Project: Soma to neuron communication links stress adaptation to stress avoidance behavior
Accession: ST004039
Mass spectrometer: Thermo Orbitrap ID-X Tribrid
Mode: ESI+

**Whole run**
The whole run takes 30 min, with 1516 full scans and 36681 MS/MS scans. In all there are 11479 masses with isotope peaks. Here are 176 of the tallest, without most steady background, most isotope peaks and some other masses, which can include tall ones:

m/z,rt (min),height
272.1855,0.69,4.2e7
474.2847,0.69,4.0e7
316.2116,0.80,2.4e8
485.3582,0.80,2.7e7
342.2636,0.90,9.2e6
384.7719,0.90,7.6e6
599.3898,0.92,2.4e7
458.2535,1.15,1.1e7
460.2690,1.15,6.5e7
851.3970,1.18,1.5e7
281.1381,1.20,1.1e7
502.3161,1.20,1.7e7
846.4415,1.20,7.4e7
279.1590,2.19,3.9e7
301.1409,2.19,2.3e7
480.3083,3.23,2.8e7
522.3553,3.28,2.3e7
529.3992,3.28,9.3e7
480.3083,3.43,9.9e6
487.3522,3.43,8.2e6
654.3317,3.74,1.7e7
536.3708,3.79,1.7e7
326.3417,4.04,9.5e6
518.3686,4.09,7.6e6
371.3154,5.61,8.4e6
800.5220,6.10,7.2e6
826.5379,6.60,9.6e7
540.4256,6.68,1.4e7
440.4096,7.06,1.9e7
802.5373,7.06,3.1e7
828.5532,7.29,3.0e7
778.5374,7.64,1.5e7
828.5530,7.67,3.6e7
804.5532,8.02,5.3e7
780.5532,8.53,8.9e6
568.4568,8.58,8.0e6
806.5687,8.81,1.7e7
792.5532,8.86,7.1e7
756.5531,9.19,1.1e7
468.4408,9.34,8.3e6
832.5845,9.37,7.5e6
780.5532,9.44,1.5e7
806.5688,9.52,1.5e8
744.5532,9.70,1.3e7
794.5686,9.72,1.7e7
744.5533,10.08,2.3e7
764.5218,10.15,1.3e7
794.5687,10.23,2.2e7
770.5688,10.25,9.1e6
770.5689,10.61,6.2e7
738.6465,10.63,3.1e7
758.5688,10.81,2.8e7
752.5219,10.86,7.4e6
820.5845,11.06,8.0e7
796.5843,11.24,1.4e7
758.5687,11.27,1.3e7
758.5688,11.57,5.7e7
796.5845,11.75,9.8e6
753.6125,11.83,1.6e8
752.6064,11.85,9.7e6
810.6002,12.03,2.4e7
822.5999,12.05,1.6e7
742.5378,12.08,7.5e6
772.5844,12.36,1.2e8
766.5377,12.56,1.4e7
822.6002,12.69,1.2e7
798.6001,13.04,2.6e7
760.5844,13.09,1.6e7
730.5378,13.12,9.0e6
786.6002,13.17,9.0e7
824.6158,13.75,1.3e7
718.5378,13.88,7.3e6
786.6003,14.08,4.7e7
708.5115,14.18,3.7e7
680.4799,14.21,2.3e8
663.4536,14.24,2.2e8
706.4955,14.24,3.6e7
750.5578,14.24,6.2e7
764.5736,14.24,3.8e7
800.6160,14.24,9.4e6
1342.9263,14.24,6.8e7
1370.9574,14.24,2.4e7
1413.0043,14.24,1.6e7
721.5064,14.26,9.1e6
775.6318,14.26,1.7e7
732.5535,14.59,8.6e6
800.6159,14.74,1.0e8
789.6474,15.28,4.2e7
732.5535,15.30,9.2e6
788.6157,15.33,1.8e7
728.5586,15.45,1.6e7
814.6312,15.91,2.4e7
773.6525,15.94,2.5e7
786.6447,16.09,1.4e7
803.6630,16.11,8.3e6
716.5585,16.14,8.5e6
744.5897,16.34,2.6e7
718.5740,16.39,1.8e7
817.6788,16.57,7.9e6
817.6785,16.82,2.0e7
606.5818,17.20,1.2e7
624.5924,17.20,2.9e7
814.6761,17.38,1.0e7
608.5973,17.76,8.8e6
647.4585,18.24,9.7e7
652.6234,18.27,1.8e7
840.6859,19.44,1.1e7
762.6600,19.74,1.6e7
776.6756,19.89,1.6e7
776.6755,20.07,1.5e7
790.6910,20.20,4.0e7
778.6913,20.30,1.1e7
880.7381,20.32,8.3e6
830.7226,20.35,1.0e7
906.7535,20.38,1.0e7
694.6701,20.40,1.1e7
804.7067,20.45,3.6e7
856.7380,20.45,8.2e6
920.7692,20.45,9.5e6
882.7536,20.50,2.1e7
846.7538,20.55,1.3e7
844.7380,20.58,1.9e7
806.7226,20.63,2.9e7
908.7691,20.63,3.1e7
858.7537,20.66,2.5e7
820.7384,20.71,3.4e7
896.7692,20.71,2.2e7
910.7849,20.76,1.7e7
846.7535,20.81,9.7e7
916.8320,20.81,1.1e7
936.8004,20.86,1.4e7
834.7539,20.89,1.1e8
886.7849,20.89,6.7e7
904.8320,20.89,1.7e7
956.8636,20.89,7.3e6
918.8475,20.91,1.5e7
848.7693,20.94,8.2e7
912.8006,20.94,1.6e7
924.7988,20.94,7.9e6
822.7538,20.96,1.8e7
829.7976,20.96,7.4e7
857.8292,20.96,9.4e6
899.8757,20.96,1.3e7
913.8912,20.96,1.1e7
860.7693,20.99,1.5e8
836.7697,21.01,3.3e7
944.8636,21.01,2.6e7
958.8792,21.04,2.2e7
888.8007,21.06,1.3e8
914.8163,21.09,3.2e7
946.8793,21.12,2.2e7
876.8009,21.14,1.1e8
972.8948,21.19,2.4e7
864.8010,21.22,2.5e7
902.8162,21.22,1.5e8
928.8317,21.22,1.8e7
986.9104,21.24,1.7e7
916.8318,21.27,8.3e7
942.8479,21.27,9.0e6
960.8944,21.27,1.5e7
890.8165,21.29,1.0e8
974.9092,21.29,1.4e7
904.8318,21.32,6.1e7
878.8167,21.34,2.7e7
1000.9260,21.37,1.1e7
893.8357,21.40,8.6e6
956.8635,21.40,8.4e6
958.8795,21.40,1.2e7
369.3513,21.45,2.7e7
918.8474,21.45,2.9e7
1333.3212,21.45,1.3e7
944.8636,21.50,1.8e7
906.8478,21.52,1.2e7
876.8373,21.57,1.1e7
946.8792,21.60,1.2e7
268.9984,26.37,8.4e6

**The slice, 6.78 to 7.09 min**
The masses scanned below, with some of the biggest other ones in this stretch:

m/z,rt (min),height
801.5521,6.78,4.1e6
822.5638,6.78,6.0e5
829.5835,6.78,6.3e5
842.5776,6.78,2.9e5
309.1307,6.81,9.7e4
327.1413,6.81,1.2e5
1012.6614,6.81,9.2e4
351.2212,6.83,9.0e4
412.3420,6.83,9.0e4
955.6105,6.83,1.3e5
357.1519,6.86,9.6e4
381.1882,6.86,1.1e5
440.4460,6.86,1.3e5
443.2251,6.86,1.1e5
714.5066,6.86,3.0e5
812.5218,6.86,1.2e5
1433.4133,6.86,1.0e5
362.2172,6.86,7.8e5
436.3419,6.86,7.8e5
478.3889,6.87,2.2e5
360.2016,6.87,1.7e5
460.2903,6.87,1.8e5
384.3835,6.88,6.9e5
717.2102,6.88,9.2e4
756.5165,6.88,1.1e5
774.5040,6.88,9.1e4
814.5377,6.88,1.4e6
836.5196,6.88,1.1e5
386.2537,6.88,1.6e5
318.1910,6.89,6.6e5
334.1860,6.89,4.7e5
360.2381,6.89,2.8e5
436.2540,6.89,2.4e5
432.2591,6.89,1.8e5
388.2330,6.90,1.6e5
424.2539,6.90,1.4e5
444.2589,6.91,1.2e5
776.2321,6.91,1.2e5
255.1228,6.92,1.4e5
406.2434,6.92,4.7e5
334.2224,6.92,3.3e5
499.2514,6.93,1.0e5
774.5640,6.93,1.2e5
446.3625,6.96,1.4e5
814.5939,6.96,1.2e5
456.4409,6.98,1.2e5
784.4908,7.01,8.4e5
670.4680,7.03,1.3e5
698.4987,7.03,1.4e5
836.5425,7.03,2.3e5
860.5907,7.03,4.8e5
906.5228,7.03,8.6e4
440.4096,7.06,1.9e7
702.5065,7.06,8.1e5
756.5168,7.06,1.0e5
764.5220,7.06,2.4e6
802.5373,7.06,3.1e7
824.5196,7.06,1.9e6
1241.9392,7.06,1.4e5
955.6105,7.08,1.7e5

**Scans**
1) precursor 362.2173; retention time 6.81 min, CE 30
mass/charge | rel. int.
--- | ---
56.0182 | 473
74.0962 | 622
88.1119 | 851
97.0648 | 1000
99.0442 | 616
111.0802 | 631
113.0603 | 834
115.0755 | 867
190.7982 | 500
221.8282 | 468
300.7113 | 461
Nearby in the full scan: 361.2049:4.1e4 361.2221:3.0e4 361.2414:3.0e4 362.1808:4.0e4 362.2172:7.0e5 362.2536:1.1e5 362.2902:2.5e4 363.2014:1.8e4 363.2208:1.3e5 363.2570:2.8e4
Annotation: Tentative composition C17H32NO7+.
Annotated peaks:
115.0755 C6H11O2+
113.0603 C6H9O2+
111.0802 C7H11O+
99.0442 C5H7O2+
97.0648 C6H9O+
88.1119 C5H14N+
74.0962 C4H12N+
Ranked candidates for C17H28O7 [M+NH4]+:
[6-oxo-6-(2-prop-2-enoyloxyethoxy)hexyl] 6-hydroxyhexanoate, C=CC(=O)OCCOC(=O)CCCCCOC(=O)CCCCCO 0.16
Monic acid A, CC(=CC(=O)O)CC1OCC(CC2OC2C(C)C(C)O)C(O)C1O 0.03
something else 0.81

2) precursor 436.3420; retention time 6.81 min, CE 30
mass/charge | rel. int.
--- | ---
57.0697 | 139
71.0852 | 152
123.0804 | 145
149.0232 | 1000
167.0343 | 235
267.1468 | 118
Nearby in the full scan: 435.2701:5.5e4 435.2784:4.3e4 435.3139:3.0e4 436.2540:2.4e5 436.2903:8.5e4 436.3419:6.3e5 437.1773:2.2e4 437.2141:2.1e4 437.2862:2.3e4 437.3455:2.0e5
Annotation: Likely formula C26H42O4 ([M+NH4]+, ion C26H46NO4+). Likely class: Benzene and substituted derivatives.
Annotated peaks:
267.1468 C14H21NO4+•
167.0343 C8H7O4+
149.0232 C8H5O3+
123.0804 C8H11O+
71.0852 C5H11+
57.0697 C4H9+
Ranked candidates for C26H42O4 [M+NH4]+:
Dinonyl phthalate, CCCCCCCCCOC(=O)c1ccccc1C(=O)OCCCCCCCCC 0.11
Octyl decyl phthalate, CCCCCCCCCCOC(=O)c1ccccc1C(=O)OCCCCCCCC 0.05
1-O-heptyl 2-O-undecyl benzene-1,2-dicarboxylate, CCCCCCCCCCCOC(=O)c1ccccc1C(=O)OCCCCCCC 0.04
bis(2-ethylheptyl) benzene-1,2-dicarboxylate, CCCCCC(CC)COC(=O)c1ccccc1C(=O)OCC(CC)CCCCC 0.03
something else 0.77

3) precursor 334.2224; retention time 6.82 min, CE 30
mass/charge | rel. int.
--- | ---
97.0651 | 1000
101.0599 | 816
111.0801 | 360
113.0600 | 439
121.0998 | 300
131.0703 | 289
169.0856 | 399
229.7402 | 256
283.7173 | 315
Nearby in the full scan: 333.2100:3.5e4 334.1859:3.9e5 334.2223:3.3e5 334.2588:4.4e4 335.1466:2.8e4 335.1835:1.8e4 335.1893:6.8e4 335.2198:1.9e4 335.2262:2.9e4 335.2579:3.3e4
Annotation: Likely formula C16H28O6 ([M+NH4]+, ion C16H32NO6+). The spectrum may be mixed.
Annotated peaks:
169.0856 C9H13O3+
131.0703 C6H11O3+
113.0600 C6H9O2+
111.0801 C7H11O+
101.0599 C5H9O2+
97.0651 C6H9O+

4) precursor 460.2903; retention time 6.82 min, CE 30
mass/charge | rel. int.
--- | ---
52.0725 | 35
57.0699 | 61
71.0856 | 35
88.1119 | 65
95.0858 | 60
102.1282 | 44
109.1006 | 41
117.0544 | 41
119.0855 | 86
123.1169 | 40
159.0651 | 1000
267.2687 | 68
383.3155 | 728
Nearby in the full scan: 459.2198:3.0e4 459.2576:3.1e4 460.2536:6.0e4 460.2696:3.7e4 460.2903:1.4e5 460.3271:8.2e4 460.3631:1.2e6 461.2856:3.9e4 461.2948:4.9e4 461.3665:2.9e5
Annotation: Low-mass fragments fit 159.0651 C7H11O4+, 119.0855 C9H11+, 95.0858 C7H11+, 88.1119 C5H14N+, 57.0699 C4H9+. Formula: undetermined. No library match. The spectrum may be mixed.

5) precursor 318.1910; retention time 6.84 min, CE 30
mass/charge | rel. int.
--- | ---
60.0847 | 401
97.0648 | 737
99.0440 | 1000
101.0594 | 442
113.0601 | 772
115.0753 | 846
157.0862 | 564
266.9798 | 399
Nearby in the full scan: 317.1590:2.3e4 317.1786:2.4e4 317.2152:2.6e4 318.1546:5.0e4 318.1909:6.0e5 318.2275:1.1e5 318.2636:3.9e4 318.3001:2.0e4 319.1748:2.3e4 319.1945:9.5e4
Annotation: Likely formula C15H24O6 ([M+NH4]+, ion C15H28NO6+).
Annotated peaks:
157.0862 C8H13O3+
115.0753 C6H11O2+
113.0601 C6H9O2+
101.0594 C5H9O2+
99.0440 C5H7O2+
97.0648 C6H9O+

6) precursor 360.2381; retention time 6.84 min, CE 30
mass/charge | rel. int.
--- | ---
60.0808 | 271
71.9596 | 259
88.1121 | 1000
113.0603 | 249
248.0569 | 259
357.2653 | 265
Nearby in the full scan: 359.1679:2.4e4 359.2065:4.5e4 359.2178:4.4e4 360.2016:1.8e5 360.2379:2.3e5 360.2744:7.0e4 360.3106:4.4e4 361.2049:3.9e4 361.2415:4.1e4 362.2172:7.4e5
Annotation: Tentative composition C18H34NO6+. A better scan would help confirm this. The spectrum may be mixed.
Annotated peaks:
113.0603 C6H9O2+
88.1121 C5H14N+
60.0808 C3H10N+

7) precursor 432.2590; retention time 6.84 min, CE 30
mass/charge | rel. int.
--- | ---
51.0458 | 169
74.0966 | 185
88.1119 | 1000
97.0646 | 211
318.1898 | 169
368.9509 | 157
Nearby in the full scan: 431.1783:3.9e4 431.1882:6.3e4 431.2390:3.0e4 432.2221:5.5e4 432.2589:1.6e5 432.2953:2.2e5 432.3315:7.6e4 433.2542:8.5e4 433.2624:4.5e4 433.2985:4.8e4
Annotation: Low-mass fragments fit 97.0646 C6H9O+, 88.1119 C5H14N+, 74.0966 C4H12N+. Formula: undetermined. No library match. The spectrum may be mixed.

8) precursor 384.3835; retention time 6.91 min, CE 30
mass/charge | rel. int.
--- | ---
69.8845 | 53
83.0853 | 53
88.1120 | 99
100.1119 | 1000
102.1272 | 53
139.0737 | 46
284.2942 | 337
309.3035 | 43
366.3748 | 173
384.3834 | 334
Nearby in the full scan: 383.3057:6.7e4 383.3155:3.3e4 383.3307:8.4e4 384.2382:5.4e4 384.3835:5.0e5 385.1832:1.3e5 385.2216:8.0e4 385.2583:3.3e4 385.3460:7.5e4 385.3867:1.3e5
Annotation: Likely formula C24H49NO2 ([M+H]+, ion C24H50NO2+). Likely class: Fatty Acyls.
Annotated peaks:
384.3834 C24H50NO2+ precursor
284.2942 C18H38NO+
102.1272 C6H16N+
100.1119 C6H14N+
88.1120 C5H14N+
83.0853 C6H11+

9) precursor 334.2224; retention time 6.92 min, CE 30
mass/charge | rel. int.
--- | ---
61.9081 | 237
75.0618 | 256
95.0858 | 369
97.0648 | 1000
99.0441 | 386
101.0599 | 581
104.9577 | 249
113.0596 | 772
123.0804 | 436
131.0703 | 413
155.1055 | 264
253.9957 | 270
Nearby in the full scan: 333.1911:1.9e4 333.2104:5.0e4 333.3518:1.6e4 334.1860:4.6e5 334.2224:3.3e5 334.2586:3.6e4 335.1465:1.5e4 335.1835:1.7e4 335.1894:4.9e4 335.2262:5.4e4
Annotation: Likely formula C16H28O6 ([M+NH4]+, ion C16H32NO6+). The spectrum may be mixed.
Annotated peaks:
155.1055 C9H15O2+
131.0703 C6H11O3+
123.0804 C8H11O+
113.0596 C6H9O2+
101.0599 C5H9O2+
99.0441 C5H7O2+
97.0648 C6H9O+
95.0858 C7H11+

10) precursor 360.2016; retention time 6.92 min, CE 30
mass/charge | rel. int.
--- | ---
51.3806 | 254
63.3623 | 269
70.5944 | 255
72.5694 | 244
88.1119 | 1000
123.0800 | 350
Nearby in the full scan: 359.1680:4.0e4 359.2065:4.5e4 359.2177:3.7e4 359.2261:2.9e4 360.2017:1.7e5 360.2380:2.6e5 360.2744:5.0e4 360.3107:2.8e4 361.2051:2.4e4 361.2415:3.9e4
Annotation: Ion formula C17H30NO7+; adduct and structure open. Another ion of the same compound would help confirm this. The spectrum may be mixed.
Annotated peaks:
123.0800 C8H11O+
88.1119 C5H14N+

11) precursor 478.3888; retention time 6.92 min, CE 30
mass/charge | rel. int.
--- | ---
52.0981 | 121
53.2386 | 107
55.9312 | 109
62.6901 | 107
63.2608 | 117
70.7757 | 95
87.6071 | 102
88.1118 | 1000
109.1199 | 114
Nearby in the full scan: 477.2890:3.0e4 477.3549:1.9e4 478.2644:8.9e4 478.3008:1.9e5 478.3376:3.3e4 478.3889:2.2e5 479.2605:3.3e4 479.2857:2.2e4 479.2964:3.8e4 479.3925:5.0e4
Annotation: Tentative composition C29H52NO4+. Likely class: Steroids and steroid derivatives. The spectrum may be mixed.
Annotated peaks:
88.1118 C5H14N+

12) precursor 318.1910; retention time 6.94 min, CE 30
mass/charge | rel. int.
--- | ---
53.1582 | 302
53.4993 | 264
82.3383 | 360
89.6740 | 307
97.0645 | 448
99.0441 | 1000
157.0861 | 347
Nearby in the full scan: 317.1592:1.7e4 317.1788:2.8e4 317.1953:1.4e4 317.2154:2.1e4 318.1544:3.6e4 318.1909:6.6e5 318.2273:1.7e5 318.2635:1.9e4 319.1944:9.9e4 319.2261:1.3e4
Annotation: Ion formula C15H28NO6+; adduct and structure open.
Annotated peaks:
157.0861 C8H13O3+
99.0441 C5H7O2+
97.0645 C6H9O+

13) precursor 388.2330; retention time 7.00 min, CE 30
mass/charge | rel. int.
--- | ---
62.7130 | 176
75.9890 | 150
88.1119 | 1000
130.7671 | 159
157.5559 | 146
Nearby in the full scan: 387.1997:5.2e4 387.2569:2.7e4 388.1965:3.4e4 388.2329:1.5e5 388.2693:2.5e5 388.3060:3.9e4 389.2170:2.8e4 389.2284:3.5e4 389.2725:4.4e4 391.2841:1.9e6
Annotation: Tentative composition C19H34NO7+. A better scan would help confirm this. The spectrum may be mixed.
Annotated peaks:
88.1119 C5H14N+

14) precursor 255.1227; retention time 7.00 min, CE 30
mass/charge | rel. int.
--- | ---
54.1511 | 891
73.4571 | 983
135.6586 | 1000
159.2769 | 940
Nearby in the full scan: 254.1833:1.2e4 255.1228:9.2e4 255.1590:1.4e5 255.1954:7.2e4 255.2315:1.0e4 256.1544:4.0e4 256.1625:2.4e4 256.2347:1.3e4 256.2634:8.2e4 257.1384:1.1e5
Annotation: Tentative composition C13H19O5+. A better scan would help confirm this. Much of the strong signal is not assigned to this ion. The spectrum may be mixed.

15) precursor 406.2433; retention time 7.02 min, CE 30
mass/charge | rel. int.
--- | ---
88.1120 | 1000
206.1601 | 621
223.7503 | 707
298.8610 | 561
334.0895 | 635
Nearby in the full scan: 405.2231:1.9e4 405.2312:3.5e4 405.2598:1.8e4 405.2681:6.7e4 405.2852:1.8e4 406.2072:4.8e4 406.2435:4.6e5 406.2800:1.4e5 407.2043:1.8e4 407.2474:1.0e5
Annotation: Tentative composition C19H36NO8+. A better scan would help confirm this. Much of the strong signal is not assigned to this ion.

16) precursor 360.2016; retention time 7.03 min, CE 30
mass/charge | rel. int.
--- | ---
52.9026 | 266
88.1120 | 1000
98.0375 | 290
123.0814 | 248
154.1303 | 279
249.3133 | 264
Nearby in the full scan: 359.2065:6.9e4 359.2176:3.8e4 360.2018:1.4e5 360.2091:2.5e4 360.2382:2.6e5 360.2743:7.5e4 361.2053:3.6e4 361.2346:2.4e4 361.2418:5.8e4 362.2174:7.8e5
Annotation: Tentative composition C17H30NO7+. Another ion of the same compound would help confirm this. The spectrum may be mixed.

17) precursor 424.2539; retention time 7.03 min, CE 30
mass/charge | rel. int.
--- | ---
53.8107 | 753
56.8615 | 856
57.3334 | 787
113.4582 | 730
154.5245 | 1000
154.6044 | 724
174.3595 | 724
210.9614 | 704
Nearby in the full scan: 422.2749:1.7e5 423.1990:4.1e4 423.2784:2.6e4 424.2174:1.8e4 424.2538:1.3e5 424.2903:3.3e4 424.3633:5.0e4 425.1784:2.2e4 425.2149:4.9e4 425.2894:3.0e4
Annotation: Tentative composition C19H38NO9+. Another ion of the same compound would help confirm this. Much of the strong signal is not assigned to this ion.

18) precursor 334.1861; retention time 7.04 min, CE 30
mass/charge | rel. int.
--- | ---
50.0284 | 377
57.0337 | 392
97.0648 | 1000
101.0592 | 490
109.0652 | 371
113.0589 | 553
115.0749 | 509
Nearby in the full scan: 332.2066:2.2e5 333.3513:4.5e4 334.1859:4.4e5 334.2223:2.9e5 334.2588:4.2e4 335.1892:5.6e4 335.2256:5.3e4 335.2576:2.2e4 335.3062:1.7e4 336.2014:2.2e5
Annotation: Likely formula C15H24O7 ([M+NH4]+, ion C15H28NO7+).
Annotated peaks:
115.0749 C6H11O2+
113.0589 C6H9O2+
109.0652 C7H9O+
101.0592 C5H9O2+
97.0648 C6H9O+
57.0337 C3H5O+

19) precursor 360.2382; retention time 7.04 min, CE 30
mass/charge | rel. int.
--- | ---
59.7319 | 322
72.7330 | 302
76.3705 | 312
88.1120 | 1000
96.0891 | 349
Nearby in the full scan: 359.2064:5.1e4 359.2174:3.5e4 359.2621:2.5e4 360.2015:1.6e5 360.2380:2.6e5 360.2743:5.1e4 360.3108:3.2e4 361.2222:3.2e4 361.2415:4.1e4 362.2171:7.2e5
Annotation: Tentative composition C18H34NO6+. A better scan would help confirm this. Much of the strong signal is not assigned to this ion.

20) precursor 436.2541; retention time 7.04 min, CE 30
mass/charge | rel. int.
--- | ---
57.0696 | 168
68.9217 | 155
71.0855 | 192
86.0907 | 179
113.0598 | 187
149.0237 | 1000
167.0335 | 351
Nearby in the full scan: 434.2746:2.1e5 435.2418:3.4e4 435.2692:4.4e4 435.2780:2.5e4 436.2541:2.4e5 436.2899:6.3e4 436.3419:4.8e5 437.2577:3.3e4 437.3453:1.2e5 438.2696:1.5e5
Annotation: Low-mass fragments fit 113.0598 C6H9O2+, 71.0855 C5H11+, 57.0696 C4H9+. Formula: undetermined. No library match. The spectrum may be mixed.

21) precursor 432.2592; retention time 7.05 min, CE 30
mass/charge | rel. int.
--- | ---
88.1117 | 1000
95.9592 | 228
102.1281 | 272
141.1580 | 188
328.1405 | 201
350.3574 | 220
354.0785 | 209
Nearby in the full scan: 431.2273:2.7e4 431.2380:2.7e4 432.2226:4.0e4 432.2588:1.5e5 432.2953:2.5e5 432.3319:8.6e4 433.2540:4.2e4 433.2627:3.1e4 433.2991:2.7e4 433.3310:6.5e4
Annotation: Low-mass fragments fit 88.1117 C5H14N+. Formula: undetermined. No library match. The spectrum may be mixed.

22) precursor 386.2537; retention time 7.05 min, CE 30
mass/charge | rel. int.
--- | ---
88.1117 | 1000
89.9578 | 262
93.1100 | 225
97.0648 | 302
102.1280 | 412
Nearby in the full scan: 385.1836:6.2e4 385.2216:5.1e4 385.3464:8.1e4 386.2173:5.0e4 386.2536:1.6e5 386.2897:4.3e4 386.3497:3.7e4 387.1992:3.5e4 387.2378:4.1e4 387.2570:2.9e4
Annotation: Tentative composition C20H36NO6+.
Annotated peaks:
102.1280 C6H16N+
97.0648 C6H9O+
88.1117 C5H14N+

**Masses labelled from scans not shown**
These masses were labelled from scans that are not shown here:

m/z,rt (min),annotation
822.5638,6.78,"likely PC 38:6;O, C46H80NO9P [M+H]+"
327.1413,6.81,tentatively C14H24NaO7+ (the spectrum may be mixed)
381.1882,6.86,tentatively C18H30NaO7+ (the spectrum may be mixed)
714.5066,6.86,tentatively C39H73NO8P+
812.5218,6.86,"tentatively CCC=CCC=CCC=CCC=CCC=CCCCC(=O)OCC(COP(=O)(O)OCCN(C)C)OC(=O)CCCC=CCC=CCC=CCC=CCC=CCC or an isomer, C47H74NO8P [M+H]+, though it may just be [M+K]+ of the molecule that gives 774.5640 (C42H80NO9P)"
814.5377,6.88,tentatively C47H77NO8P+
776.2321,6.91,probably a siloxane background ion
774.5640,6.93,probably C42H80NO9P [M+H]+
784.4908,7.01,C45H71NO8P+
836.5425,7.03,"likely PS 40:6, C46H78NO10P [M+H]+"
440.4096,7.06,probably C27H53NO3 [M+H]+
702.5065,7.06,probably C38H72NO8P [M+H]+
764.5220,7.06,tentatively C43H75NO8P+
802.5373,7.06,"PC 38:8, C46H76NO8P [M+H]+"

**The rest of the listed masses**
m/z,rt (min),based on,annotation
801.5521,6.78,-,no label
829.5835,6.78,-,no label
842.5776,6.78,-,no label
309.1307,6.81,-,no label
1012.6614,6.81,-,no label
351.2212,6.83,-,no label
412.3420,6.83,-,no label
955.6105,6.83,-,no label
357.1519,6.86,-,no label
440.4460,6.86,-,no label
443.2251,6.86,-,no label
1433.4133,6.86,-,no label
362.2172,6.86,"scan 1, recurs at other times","tentatively C17H32NO7+ (perhaps background, or a peak's tail)"
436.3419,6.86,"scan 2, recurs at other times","probably C26H42O4 [M+NH4]+ (perhaps background, or a peak's tail)"
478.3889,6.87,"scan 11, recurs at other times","tentatively C29H52NO4+ (the spectrum may be mixed) (perhaps background, or a peak's tail)"
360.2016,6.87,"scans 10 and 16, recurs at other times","probably C17H30NO7+ (the spectrum may be mixed) (perhaps background, or a peak's tail)"
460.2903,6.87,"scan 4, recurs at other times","no label (perhaps background, or a peak's tail)"
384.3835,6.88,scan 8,probably C24H49NO2 [M+H]+
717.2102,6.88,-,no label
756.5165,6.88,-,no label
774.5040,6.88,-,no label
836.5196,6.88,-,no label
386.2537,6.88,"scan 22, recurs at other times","tentatively C20H36NO6+ (perhaps background, or a peak's tail)"
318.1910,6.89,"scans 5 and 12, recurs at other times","probably C15H24O6 [M+NH4]+ (perhaps background, or a peak's tail)"
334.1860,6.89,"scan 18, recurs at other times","probably C15H24O7 [M+NH4]+ (perhaps background, or a peak's tail)"
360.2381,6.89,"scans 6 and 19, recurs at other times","tentatively C18H34NO6+ (the spectrum may be mixed) (perhaps background, or a peak's tail)"
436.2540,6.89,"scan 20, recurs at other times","no label (perhaps background, or a peak's tail)"
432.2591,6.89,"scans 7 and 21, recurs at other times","no label (perhaps background, or a peak's tail)"
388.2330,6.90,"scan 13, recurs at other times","tentatively C19H34NO7+ (the spectrum may be mixed) (perhaps background, or a peak's tail)"
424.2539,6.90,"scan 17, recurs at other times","tentatively C19H38NO9+ (the spectrum may be mixed) (perhaps background, or a peak's tail)"
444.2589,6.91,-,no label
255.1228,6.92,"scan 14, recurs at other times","tentatively C13H19O5+ (the spectrum may be mixed) (perhaps background, or a peak's tail)"
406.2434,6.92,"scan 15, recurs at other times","tentatively C19H36NO8+ (the spectrum may be mixed) (perhaps background, or a peak's tail)"
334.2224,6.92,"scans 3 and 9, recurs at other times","probably C16H28O6 [M+NH4]+ (the spectrum may be mixed) (perhaps background, or a peak's tail)"
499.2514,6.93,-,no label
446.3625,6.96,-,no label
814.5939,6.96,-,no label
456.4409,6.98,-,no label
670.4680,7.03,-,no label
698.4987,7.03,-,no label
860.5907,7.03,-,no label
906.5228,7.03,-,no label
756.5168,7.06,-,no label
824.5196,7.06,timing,probably [M+Na]+ of the molecule that gives 802.5373 (PC 38:8)
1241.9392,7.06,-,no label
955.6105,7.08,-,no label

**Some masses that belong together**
- At 7.06 min, 2 masses probably come from one molecule, PC 38:8 (C46H76NO8P): 802.5373 [M+H]+ and 824.5196 [M+Na]+.